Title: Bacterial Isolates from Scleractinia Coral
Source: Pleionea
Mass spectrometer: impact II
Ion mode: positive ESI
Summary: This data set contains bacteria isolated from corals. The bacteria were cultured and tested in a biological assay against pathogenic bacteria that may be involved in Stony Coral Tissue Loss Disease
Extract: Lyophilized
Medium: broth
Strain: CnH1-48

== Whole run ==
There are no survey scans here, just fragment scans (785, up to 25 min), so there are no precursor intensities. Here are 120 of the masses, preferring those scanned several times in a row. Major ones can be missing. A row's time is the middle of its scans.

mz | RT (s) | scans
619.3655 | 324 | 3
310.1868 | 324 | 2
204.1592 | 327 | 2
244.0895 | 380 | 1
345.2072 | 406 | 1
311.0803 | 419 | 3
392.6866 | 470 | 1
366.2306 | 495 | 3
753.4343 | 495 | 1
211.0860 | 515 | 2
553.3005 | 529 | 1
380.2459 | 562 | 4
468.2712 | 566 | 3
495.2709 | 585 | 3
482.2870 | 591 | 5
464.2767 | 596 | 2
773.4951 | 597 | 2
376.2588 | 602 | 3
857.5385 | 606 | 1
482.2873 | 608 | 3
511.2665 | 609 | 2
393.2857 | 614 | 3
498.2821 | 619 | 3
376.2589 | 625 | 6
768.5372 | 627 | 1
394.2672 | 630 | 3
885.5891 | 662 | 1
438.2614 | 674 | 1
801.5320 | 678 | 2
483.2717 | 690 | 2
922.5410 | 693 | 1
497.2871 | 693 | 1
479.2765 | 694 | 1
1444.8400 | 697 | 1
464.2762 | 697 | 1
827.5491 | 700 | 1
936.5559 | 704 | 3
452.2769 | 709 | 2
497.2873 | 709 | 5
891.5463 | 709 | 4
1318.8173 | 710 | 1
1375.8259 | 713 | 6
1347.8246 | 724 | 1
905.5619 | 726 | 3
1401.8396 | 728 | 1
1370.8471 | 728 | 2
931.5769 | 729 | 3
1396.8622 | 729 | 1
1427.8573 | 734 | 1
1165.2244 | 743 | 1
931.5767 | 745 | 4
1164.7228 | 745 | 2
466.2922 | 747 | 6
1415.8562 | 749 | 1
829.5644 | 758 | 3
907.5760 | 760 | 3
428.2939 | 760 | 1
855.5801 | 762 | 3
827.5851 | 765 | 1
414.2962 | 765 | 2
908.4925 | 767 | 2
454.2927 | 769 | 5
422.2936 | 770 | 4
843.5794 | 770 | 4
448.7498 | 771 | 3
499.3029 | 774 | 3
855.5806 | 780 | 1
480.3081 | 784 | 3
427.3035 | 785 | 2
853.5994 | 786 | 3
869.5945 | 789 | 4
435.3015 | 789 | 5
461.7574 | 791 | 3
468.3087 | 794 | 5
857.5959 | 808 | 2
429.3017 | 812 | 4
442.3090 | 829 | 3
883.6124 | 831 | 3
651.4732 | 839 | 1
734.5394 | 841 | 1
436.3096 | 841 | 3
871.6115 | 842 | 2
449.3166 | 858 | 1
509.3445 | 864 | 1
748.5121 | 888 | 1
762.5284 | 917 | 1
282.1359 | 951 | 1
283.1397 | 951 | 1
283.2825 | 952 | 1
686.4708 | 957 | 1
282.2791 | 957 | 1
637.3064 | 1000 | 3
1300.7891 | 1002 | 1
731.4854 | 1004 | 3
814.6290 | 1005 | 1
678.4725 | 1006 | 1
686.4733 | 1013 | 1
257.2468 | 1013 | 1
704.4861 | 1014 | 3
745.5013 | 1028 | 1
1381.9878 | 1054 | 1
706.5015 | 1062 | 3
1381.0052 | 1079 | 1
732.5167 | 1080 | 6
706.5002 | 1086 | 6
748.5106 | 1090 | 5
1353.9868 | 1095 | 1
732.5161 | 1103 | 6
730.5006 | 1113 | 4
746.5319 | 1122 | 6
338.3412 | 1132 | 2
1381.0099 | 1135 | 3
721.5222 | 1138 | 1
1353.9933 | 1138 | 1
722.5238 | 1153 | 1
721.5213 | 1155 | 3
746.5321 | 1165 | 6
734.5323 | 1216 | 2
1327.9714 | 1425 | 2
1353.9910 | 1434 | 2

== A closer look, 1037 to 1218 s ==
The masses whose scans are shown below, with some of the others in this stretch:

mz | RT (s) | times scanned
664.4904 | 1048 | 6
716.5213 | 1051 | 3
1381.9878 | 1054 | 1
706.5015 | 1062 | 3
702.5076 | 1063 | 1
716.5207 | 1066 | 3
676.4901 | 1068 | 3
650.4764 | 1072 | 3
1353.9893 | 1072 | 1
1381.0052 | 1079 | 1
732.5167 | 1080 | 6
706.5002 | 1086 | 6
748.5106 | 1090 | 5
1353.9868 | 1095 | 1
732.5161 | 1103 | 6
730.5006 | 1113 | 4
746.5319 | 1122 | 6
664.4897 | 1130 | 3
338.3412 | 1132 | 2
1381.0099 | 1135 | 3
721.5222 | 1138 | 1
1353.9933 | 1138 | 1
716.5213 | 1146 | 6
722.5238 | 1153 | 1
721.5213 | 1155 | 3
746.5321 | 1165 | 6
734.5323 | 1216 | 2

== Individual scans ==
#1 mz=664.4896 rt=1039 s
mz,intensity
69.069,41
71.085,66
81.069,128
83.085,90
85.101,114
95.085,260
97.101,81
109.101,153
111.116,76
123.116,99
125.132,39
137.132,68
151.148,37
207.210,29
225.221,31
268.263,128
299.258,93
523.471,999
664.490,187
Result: Lipid: PE 30:0 (C35H70NO8P, [M+H]+). Sum composition; the individual chains are not resolved.
Annotated peaks:
- 664.490 C35H71NO8P+ (precursor)
- 523.471 C33H63O4+ loss of C2H8NO4P
- 299.258 C18H35O3+
- 268.263 C17H34NO+
- 137.132 C10H17+
- 123.116 C9H15+
- 111.116 C8H15+
- 109.101 C8H13+
- 97.101 C7H13+
- 95.085 C7H11+
- 85.101 C6H13+
- 83.085 C6H11+
- 81.069 C6H9+
- 71.085 C5H11+
- 69.069 C5H9+

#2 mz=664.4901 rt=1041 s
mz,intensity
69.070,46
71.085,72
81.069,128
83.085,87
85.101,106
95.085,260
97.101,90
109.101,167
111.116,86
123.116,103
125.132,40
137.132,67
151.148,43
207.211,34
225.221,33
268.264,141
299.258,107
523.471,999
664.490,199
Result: Lipid: PE 30:0 (C35H70NO8P, [M+H]+).
Annotated peaks:
- 664.490 C35H71NO8P+ (precursor)
- 523.471 C33H63O4+ loss of C2H8NO4P
- 299.258 C18H35O3+
- 268.264 C17H34NO+
- 151.148 C11H19+
- 137.132 C10H17+
- 123.116 C9H15+
- 111.116 C8H15+
- 109.101 C8H13+
- 97.101 C7H13+
- 95.085 C7H11+
- 85.101 C6H13+
- 83.085 C6H11+
- 81.069 C6H9+
- 71.085 C5H11+
- 69.070 C5H9+

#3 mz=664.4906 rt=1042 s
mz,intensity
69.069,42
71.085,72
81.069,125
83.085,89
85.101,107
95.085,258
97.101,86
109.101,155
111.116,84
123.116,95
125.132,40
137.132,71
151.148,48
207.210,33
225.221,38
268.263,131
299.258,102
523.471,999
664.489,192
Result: phosphatidylethanolamine; PE 30:0; C35H70NO8P; [M+H]+.
Annotated peaks:
- 664.489 C35H71NO8P+ (precursor)
- 523.471 C33H63O4+ loss of C2H8NO4P
- 299.258 C18H35O3+
- 268.263 C17H34NO+
- 151.148 C11H19+
- 137.132 C10H17+
- 123.116 C9H15+
- 111.116 C8H15+
- 109.101 C8H13+
- 97.101 C7H13+
- 95.085 C7H11+
- 85.101 C6H13+
- 83.085 C6H11+
- 81.069 C6H9+
- 71.085 C5H11+
- 69.069 C5H9+

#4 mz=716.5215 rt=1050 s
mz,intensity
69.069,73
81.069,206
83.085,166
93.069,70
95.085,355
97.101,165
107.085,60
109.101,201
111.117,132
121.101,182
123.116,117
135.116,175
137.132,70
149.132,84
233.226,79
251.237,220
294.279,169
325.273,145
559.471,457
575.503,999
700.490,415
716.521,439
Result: PE 34:2, C39H74NO8P, [M+H]+; phosphatidylethanolamine by its class-specific fragments.
Annotated peaks:
- 716.521 C39H75NO8P+ (precursor)
- 700.490 C38H71NO8P+ loss of CH4
- 575.503 C37H67O4+ loss of C2H8NO4P
- 559.471 C36H63O4+
- 325.273 C20H37O3+
- 294.279 C19H36NO+
- 251.237 C17H31O+
- 233.226 C17H29+
- 149.132 C11H17+
- 137.132 C10H17+
- 135.116 C10H15+
- 123.116 C9H15+
- 121.101 C9H13+
- 111.117 C8H15+
- 109.101 C8H13+
- 107.085 C8H11+
- 97.101 C7H13+
- 95.085 C7H11+
- 93.069 C7H9+
- 83.085 C6H11+
- 81.069 C6H9+
- 69.069 C5H9+

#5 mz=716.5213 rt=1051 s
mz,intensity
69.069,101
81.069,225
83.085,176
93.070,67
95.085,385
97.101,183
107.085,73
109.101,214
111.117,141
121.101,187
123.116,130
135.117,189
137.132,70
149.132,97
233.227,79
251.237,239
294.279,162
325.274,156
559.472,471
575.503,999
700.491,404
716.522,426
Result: [M+H]+ of PE 34:2, C39H74NO8P (rule-based lipid annotation). Sum composition; the individual chains are not resolved.
Annotated peaks:
- 716.522 C39H75NO8P+ (precursor)
- 700.491 C38H71NO8P+ loss of CH4
- 575.503 C37H67O4+ loss of C2H8NO4P
- 559.472 C36H63O4+
- 325.274 C20H37O3+
- 294.279 C19H36NO+
- 251.237 C17H31O+
- 233.227 C17H29+
- 149.132 C11H17+
- 137.132 C10H17+
- 135.117 C10H15+
- 123.116 C9H15+
- 121.101 C9H13+
- 111.117 C8H15+
- 109.101 C8H13+
- 107.085 C8H11+
- 97.101 C7H13+
- 95.085 C7H11+
- 93.070 C7H9+
- 83.085 C6H11+
- 81.069 C6H9+
- 69.069 C5H9+

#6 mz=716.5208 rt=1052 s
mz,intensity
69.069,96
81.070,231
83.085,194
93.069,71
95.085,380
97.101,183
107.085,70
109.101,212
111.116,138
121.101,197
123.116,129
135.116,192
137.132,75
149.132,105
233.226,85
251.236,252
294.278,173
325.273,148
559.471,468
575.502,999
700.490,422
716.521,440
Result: Lipid: PE 34:2 (C39H74NO8P, [M+H]+).
Annotated peaks:
- 716.521 C39H75NO8P+ (precursor)
- 700.490 C38H71NO8P+ loss of CH4
- 575.502 C37H67O4+ loss of C2H8NO4P
- 559.471 C36H63O4+
- 325.273 C20H37O3+
- 294.278 C19H36NO+
- 251.236 C17H31O+
- 233.226 C17H29+
- 149.132 C11H17+
- 137.132 C10H17+
- 135.116 C10H15+
- 123.116 C9H15+
- 121.101 C9H13+
- 111.116 C8H15+
- 109.101 C8H13+
- 107.085 C8H11+
- 97.101 C7H13+
- 95.085 C7H11+
- 93.069 C7H9+
- 83.085 C6H11+
- 81.070 C6H9+
- 69.069 C5H9+

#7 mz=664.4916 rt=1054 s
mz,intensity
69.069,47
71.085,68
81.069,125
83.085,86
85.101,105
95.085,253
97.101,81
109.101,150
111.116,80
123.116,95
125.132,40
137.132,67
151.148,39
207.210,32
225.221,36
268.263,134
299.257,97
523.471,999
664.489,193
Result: [M+H]+ of PE 30:0, C35H70NO8P (rule-based lipid annotation).
Annotated peaks:
- 664.489 C35H71NO8P+ (precursor)
- 523.471 C33H63O4+ loss of C2H8NO4P
- 299.257 C18H35O3+
- 268.263 C17H34NO+
- 137.132 C10H17+
- 125.132 C9H17+
- 123.116 C9H15+
- 111.116 C8H15+
- 109.101 C8H13+
- 97.101 C7H13+
- 95.085 C7H11+
- 85.101 C6H13+
- 83.085 C6H11+
- 81.069 C6H9+
- 71.085 C5H11+
- 69.069 C5H9+

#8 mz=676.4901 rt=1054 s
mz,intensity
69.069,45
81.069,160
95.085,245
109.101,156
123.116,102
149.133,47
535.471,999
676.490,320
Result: Fragments are those of a phosphatidylethanolamine. Mass fits PE 31:1, C36H70NO8P, as [M+H]+.
Annotated peaks:
- 676.490 C36H71NO8P+ (precursor)
- 535.471 C34H63O4+ loss of C2H8NO4P
- 149.133 C11H17+
- 123.116 C9H15+
- 109.101 C8H13+
- 95.085 C7H11+
- 81.069 C6H9+
- 69.069 C5H9+

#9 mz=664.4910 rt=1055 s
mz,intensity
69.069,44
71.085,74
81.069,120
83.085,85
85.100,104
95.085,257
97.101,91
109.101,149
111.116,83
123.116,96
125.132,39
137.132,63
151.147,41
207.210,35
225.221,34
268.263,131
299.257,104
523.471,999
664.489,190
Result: Lipid: PE 30:0 (C35H70NO8P, [M+H]+).
Annotated peaks:
- 664.489 C35H71NO8P+ (precursor)
- 523.471 C33H63O4+ loss of C2H8NO4P
- 299.257 C18H35O3+
- 268.263 C17H34NO+
- 151.147 C11H19+
- 137.132 C10H17+
- 123.116 C9H15+
- 111.116 C8H15+
- 109.101 C8H13+
- 97.101 C7H13+
- 95.085 C7H11+
- 85.100 C6H13+
- 83.085 C6H11+
- 81.069 C6H9+
- 71.085 C5H11+
- 69.069 C5H9+

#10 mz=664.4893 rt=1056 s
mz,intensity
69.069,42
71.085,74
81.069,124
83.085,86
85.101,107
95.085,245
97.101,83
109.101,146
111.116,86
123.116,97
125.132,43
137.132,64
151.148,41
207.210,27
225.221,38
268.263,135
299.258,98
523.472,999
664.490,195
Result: Level 3: PE 30:0 | C35H70NO8P | [M+H]+.
Annotated peaks:
- 664.490 C35H71NO8P+ (precursor)
- 523.472 C33H63O4+ loss of C2H8NO4P
- 299.258 C18H35O3+
- 268.263 C17H34NO+
- 151.148 C11H19+
- 137.132 C10H17+
- 125.132 C9H17+
- 123.116 C9H15+
- 111.116 C8H15+
- 109.101 C8H13+
- 97.101 C7H13+
- 95.085 C7H11+
- 85.101 C6H13+
- 83.085 C6H11+
- 81.069 C6H9+
- 71.085 C5H11+
- 69.069 C5H9+

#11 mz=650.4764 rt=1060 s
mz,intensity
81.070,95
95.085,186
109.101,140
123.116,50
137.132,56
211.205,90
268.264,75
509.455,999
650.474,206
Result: Lipid: PE 29:0 (C34H68NO8P, [M+H]+).
Annotated peaks:
- 650.474 C34H69NO8P+ (precursor)
- 509.455 C32H61O4+ loss of C2H8NO4P
- 211.205 C14H27O+
- 137.132 C10H17+
- 123.116 C9H15+
- 109.101 C8H13+
- 95.085 C7H11+
- 81.070 C6H9+

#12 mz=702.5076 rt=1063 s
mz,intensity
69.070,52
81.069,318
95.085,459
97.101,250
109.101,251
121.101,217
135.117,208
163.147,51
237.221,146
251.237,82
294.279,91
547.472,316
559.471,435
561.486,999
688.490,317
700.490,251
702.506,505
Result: Lipid: PE 33:2 (C38H72NO8P, [M+H]+).
Annotated peaks:
- 702.506 C38H73NO8P+ (precursor)
- 688.490 C37H71NO8P+ loss of CH2
- 561.486 C36H65O4+ loss of C2H8NO4P
- 559.471 C36H63O4+
- 547.472 C35H63O4+ loss of C3H10NO4P
- 294.279 C19H36NO+
- 251.237 C17H31O+
- 237.221 C16H29O+
- 135.117 C10H15+
- 121.101 C9H13+
- 109.101 C8H13+
- 97.101 C7H13+
- 95.085 C7H11+
- 81.069 C6H9+
- 69.070 C5H9+

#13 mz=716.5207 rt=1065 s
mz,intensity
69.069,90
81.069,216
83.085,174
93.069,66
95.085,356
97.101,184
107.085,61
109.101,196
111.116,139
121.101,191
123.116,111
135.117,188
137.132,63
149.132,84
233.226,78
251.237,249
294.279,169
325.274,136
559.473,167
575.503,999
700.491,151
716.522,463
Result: Fragments are those of a phosphatidylethanolamine. Mass fits PE 34:2, C39H74NO8P, as [M+H]+. Only the total of carbons and double bonds is known.
Annotated peaks:
- 716.522 C39H75NO8P+ (precursor)
- 700.491 C38H71NO8P+ loss of CH4
- 575.503 C37H67O4+ loss of C2H8NO4P
- 559.473 C36H63O4+
- 325.274 C20H37O3+
- 294.279 C19H36NO+
- 251.237 C17H31O+
- 233.226 C17H29+
- 149.132 C11H17+
- 137.132 C10H17+
- 135.117 C10H15+
- 123.116 C9H15+
- 121.101 C9H13+
- 111.116 C8H15+
- 109.101 C8H13+
- 107.085 C8H11+
- 97.101 C7H13+
- 95.085 C7H11+
- 93.069 C7H9+
- 83.085 C6H11+
- 81.069 C6H9+
- 69.069 C5H9+

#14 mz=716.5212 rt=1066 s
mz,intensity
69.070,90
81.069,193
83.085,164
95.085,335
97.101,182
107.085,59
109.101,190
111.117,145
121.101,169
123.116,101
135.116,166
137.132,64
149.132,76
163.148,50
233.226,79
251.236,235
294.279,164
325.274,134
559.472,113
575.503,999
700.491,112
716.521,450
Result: Fragments are those of a phosphatidylethanolamine. Mass fits PE 34:2, C39H74NO8P, as [M+H]+.
Annotated peaks:
- 716.521 C39H75NO8P+ (precursor)
- 700.491 C38H71NO8P+ loss of CH4
- 575.503 C37H67O4+ loss of C2H8NO4P
- 559.472 C36H63O4+
- 325.274 C20H37O3+
- 294.279 C19H36NO+
- 251.236 C17H31O+
- 233.226 C17H29+
- 163.148 C12H19+
- 149.132 C11H17+
- 137.132 C10H17+
- 135.116 C10H15+
- 123.116 C9H15+
- 121.101 C9H13+
- 111.117 C8H15+
- 109.101 C8H13+
- 107.085 C8H11+
- 97.101 C7H13+
- 95.085 C7H11+
- 83.085 C6H11+
- 81.069 C6H9+
- 69.070 C5H9+

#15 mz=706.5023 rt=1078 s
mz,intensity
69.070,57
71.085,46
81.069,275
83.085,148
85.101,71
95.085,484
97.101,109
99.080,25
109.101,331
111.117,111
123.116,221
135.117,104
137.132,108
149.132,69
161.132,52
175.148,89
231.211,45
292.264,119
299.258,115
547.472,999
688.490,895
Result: Ion formula probably C39H73NNaO6S+. Another ion of the same compound would help confirm this.
Annotated peaks:
- 547.472 C35H63O4+ loss of C4H10NNaO2S
- 299.258 C18H35O3+
- 292.264 C19H34NO+
- 231.211 C17H27+
- 175.148 C13H19+
- 161.132 C12H17+
- 149.132 C11H17+
- 137.132 C10H17+
- 135.117 C10H15+
- 123.116 C9H15+
- 111.117 C8H15+
- 109.101 C8H13+
- 97.101 C7H13+
- 95.085 C7H11+
- 85.101 C6H13+
- 83.085 C6H11+
- 81.069 C6H9+
- 71.085 C5H11+
- 69.070 C5H9+

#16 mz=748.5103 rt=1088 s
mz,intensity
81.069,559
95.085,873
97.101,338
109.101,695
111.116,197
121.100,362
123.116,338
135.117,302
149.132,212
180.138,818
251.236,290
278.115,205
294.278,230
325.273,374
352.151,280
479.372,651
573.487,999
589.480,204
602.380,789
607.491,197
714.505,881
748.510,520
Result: A weak lead: PS 33:1, C39H74NO10P, [M+H]+.
Annotated peaks:
- 748.510 C39H75NO10P+ (precursor)
- 607.491 C37H67O6+ loss of C2H8NO4P
- 602.380 C31H57NO8P+ loss of C8H18O2
- 589.480 C37H65O5+
- 573.487 C37H65O4+
- 479.372 C29H51O5+
- 352.151 C14H27NO7P+
- 325.273 C20H37O3+
- 294.278 C19H36NO+
- 278.115 C11H21NO5P+
- 251.236 C17H31O+
- 180.138 C11H18NO+
- 149.132 C11H17+
- 135.117 C10H15+
- 123.116 C9H15+
- 121.100 C9H13+
- 111.116 C8H15+
- 109.101 C8H13+
- 97.101 C7H13+
- 95.085 C7H11+
- 81.069 C6H9+

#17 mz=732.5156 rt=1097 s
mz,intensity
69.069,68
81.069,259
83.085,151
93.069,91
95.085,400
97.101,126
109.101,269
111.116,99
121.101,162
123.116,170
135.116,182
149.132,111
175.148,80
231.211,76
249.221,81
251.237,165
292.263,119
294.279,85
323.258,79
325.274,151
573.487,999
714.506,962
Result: Ion formula probably C39H75NO9P+.
Annotated peaks:
- 714.506 C39H73NO8P+ loss of H2O
- 573.487 C37H65O4+
- 325.274 C20H37O3+
- 323.258 C20H35O3+
- 294.279 C19H36NO+
- 292.263 C19H34NO+
- 251.237 C17H31O+
- 249.221 C17H29O+
- 231.211 C17H27+
- 175.148 C13H19+
- 149.132 C11H17+
- 135.116 C10H15+
- 123.116 C9H15+
- 121.101 C9H13+
- 111.116 C8H15+
- 109.101 C8H13+
- 97.101 C7H13+
- 95.085 C7H11+
- 93.069 C7H9+
- 83.085 C6H11+
- 81.069 C6H9+
- 69.069 C5H9+

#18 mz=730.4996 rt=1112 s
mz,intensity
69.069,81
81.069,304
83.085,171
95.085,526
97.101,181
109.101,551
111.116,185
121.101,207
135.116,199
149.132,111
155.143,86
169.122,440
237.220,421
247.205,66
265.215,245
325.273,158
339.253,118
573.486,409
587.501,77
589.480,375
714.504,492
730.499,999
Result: Likely the lipid PE 34:3;O (C39H72NO9P, [M+H]+).
Annotated peaks:
- 730.499 C39H73NO9P+ (precursor)
- 589.480 C37H65O5+ loss of C2H8NO4P
- 587.501 C38H67O4+ loss of CH6NO5P
- 573.486 C37H65O4+ loss of C2H8NO5P
- 339.253 C20H35O4+
- 325.273 C20H37O3+
- 265.215 C17H29O2+
- 247.205 C17H27O+
- 237.220 C16H29O+
- 169.122 C10H17O2+
- 155.143 C10H19O+
- 149.132 C11H17+
- 135.116 C10H15+
- 121.101 C9H13+
- 111.116 C8H15+
- 109.101 C8H13+
- 97.101 C7H13+
- 95.085 C7H11+
- 83.085 C6H11+
- 81.069 C6H9+
- 69.069 C5H9+

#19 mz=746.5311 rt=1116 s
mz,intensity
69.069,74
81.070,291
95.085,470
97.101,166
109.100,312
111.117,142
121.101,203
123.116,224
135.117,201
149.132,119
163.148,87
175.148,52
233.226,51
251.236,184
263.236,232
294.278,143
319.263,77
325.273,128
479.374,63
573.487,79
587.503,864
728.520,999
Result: Ion formula probably C40H77NO9P+.
Annotated peaks:
- 728.520 C40H75NO8P+ loss of H2O
- 587.503 C38H67O4+
- 573.487 C37H65O4+
- 325.273 C20H37O3+
- 319.263 C21H35O2+
- 294.278 C19H36NO+
- 263.236 C18H31O+
- 251.236 C17H31O+
- 233.226 C17H29+
- 175.148 C13H19+
- 163.148 C12H19+
- 149.132 C11H17+
- 135.117 C10H15+
- 123.116 C9H15+
- 121.101 C9H13+
- 111.117 C8H15+
- 109.100 C8H13+
- 97.101 C7H13+
- 95.085 C7H11+
- 81.070 C6H9+
- 69.069 C5H9+

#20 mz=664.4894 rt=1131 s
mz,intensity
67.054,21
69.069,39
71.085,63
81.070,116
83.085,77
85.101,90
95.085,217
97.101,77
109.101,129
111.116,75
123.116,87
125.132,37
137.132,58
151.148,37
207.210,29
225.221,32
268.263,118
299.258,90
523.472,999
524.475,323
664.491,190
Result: Fragments are those of a phosphatidylethanolamine. Mass fits PE 30:0, C35H70NO8P, as [M+H]+.
Annotated peaks:
- 664.491 C35H71NO8P+ (precursor)
- 523.472 C33H63O4+ loss of C2H8NO4P
- 299.258 C18H35O3+
- 268.263 C17H34NO+
- 137.132 C10H17+
- 123.116 C9H15+
- 111.116 C8H15+
- 109.101 C8H13+
- 97.101 C7H13+
- 95.085 C7H11+
- 85.101 C6H13+
- 83.085 C6H11+
- 81.070 C6H9+
- 71.085 C5H11+

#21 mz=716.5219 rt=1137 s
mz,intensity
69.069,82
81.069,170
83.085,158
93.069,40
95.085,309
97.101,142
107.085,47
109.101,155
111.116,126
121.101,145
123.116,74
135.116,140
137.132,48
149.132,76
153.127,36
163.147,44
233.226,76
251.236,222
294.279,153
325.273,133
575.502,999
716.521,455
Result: Fragments are those of a phosphatidylethanolamine. Mass fits PE 34:2, C39H74NO8P, as [M+H]+.
Annotated peaks:
- 716.521 C39H75NO8P+ (precursor)
- 575.502 C37H67O4+ loss of C2H8NO4P
- 325.273 C20H37O3+
- 294.279 C19H36NO+
- 251.236 C17H31O+
- 233.226 C17H29+
- 163.147 C12H19+
- 149.132 C11H17+
- 137.132 C10H17+
- 135.116 C10H15+
- 123.116 C9H15+
- 121.101 C9H13+
- 111.116 C8H15+
- 109.101 C8H13+
- 107.085 C8H11+
- 97.101 C7H13+
- 95.085 C7H11+
- 93.069 C7H9+
- 83.085 C6H11+
- 81.069 C6H9+
- 69.069 C5H9+

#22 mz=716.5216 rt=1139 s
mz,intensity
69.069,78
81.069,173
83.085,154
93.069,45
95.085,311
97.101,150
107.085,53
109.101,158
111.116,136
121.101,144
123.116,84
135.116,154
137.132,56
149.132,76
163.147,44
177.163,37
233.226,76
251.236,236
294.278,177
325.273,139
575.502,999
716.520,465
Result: [M+H]+ of PE 34:2, C39H74NO8P (rule-based lipid annotation).
Annotated peaks:
- 716.520 C39H75NO8P+ (precursor)
- 575.502 C37H67O4+ loss of C2H8NO4P
- 325.273 C20H37O3+
- 294.278 C19H36NO+
- 251.236 C17H31O+
- 233.226 C17H29+
- 163.147 C12H19+
- 149.132 C11H17+
- 137.132 C10H17+
- 135.116 C10H15+
- 123.116 C9H15+
- 121.101 C9H13+
- 111.116 C8H15+
- 109.101 C8H13+
- 107.085 C8H11+
- 97.101 C7H13+
- 95.085 C7H11+
- 93.069 C7H9+
- 83.085 C6H11+
- 81.069 C6H9+
- 69.069 C5H9+

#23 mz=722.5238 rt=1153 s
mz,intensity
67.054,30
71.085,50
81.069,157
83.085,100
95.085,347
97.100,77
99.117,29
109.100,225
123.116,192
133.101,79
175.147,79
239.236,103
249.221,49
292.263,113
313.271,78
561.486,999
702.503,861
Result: Small ions: 133.101 C10H13+, 123.116 C9H15+, 109.100 C8H13+, 95.085 C7H11+, 81.069 C6H9+, 71.085 C5H11+.

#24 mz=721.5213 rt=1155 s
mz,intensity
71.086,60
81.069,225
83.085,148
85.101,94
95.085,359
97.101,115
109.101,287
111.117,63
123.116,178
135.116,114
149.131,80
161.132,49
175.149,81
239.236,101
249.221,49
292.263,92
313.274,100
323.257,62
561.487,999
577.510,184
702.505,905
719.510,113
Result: Ranked ion formulas (unconfirmed): C42H73O9+, score 0.18. Small ions: 149.131 C11H17+, 135.116 C10H15+, 123.116 C9H15+, 111.117 C8H15+, 109.101 C8H13+, 97.101 C7H13+, 95.085 C7H11+, 85.101 C6H13+, 83.085 C6H11+, 81.069 C6H9+, 71.086 C5H11+.

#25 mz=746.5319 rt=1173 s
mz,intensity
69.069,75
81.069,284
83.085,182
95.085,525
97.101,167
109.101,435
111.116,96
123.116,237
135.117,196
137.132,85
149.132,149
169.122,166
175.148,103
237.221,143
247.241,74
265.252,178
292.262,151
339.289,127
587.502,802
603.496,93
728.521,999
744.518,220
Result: C40H77NO9P+; most likely C40H76NO9P as [M+H]+. No structure assigned.
Annotated peaks:
- 728.521 C40H75NO8P+ loss of H2O
- 603.496 C38H67O5+
- 587.502 C38H67O4+
- 339.289 C21H39O3+
- 292.262 C19H34NO+
- 265.252 C18H33O+
- 247.241 C18H31+
- 237.221 C16H29O+
- 175.148 C13H19+
- 169.122 C10H17O2+
- 149.132 C11H17+
- 137.132 C10H17+
- 135.117 C10H15+
- 123.116 C9H15+
- 111.116 C8H15+
- 109.101 C8H13+
- 97.101 C7H13+
- 95.085 C7H11+
- 83.085 C6H11+
- 81.069 C6H9+
- 69.069 C5H9+

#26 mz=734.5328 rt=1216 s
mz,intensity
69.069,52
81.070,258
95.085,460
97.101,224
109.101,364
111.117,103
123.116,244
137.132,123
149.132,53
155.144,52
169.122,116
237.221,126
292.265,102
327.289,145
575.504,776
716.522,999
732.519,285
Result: Ion formula probably C39H77NO9P+.
Annotated peaks:
- 716.522 C39H75NO8P+ loss of H2O
- 575.504 C37H67O4+
- 327.289 C20H39O3+
- 237.221 C16H29O+
- 169.122 C10H17O2+
- 149.132 C11H17+
- 137.132 C10H17+
- 123.116 C9H15+
- 111.117 C8H15+
- 109.101 C8H13+
- 97.101 C7H13+
- 95.085 C7H11+
- 81.070 C6H9+
- 69.069 C5H9+

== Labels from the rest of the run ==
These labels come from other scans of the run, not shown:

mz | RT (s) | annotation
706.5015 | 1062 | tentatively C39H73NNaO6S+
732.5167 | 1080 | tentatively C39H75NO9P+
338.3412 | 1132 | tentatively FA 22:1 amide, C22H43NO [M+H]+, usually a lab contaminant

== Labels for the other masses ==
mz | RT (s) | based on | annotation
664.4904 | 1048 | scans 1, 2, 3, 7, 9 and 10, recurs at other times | PE 30:0, C35H70NO8P [M+H]+ (perhaps background, or a peak's tail)
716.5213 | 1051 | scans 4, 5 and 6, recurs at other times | PE 34:2, C39H74NO8P [M+H]+ (perhaps background, or a peak's tail)
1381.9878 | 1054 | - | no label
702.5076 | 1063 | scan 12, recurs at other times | PE 33:2, C38H72NO8P [M+H]+ (perhaps background, or a peak's tail)
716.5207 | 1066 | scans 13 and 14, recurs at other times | PE 34:2, C39H74NO8P [M+H]+ (perhaps background, or a peak's tail)
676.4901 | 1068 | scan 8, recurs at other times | PE 31:1, C36H70NO8P [M+H]+ (perhaps background, or a peak's tail)
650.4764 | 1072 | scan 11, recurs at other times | PE 29:0, C34H68NO8P [M+H]+ (perhaps background, or a peak's tail)
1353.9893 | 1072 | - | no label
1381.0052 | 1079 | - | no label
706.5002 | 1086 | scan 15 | tentatively C39H73NNaO6S+
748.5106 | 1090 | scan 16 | tentatively PS 33:1, C39H74NO10P [M+H]+
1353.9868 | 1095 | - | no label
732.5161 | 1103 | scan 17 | tentatively C39H75NO9P+
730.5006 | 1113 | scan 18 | likely PE 34:3;O, C39H72NO9P [M+H]+
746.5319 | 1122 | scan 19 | tentatively C40H77NO9P+
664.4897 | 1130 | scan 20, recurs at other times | PE 30:0, C35H70NO8P [M+H]+ (perhaps background, or a peak's tail)
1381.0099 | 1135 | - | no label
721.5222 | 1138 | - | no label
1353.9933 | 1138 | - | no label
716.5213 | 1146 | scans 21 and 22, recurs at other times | PE 34:2, C39H74NO8P [M+H]+ (perhaps background, or a peak's tail)
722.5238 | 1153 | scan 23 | no label
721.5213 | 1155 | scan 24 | no label
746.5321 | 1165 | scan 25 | probably C40H76NO9P [M+H]+
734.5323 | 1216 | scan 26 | tentatively C39H77NO9P+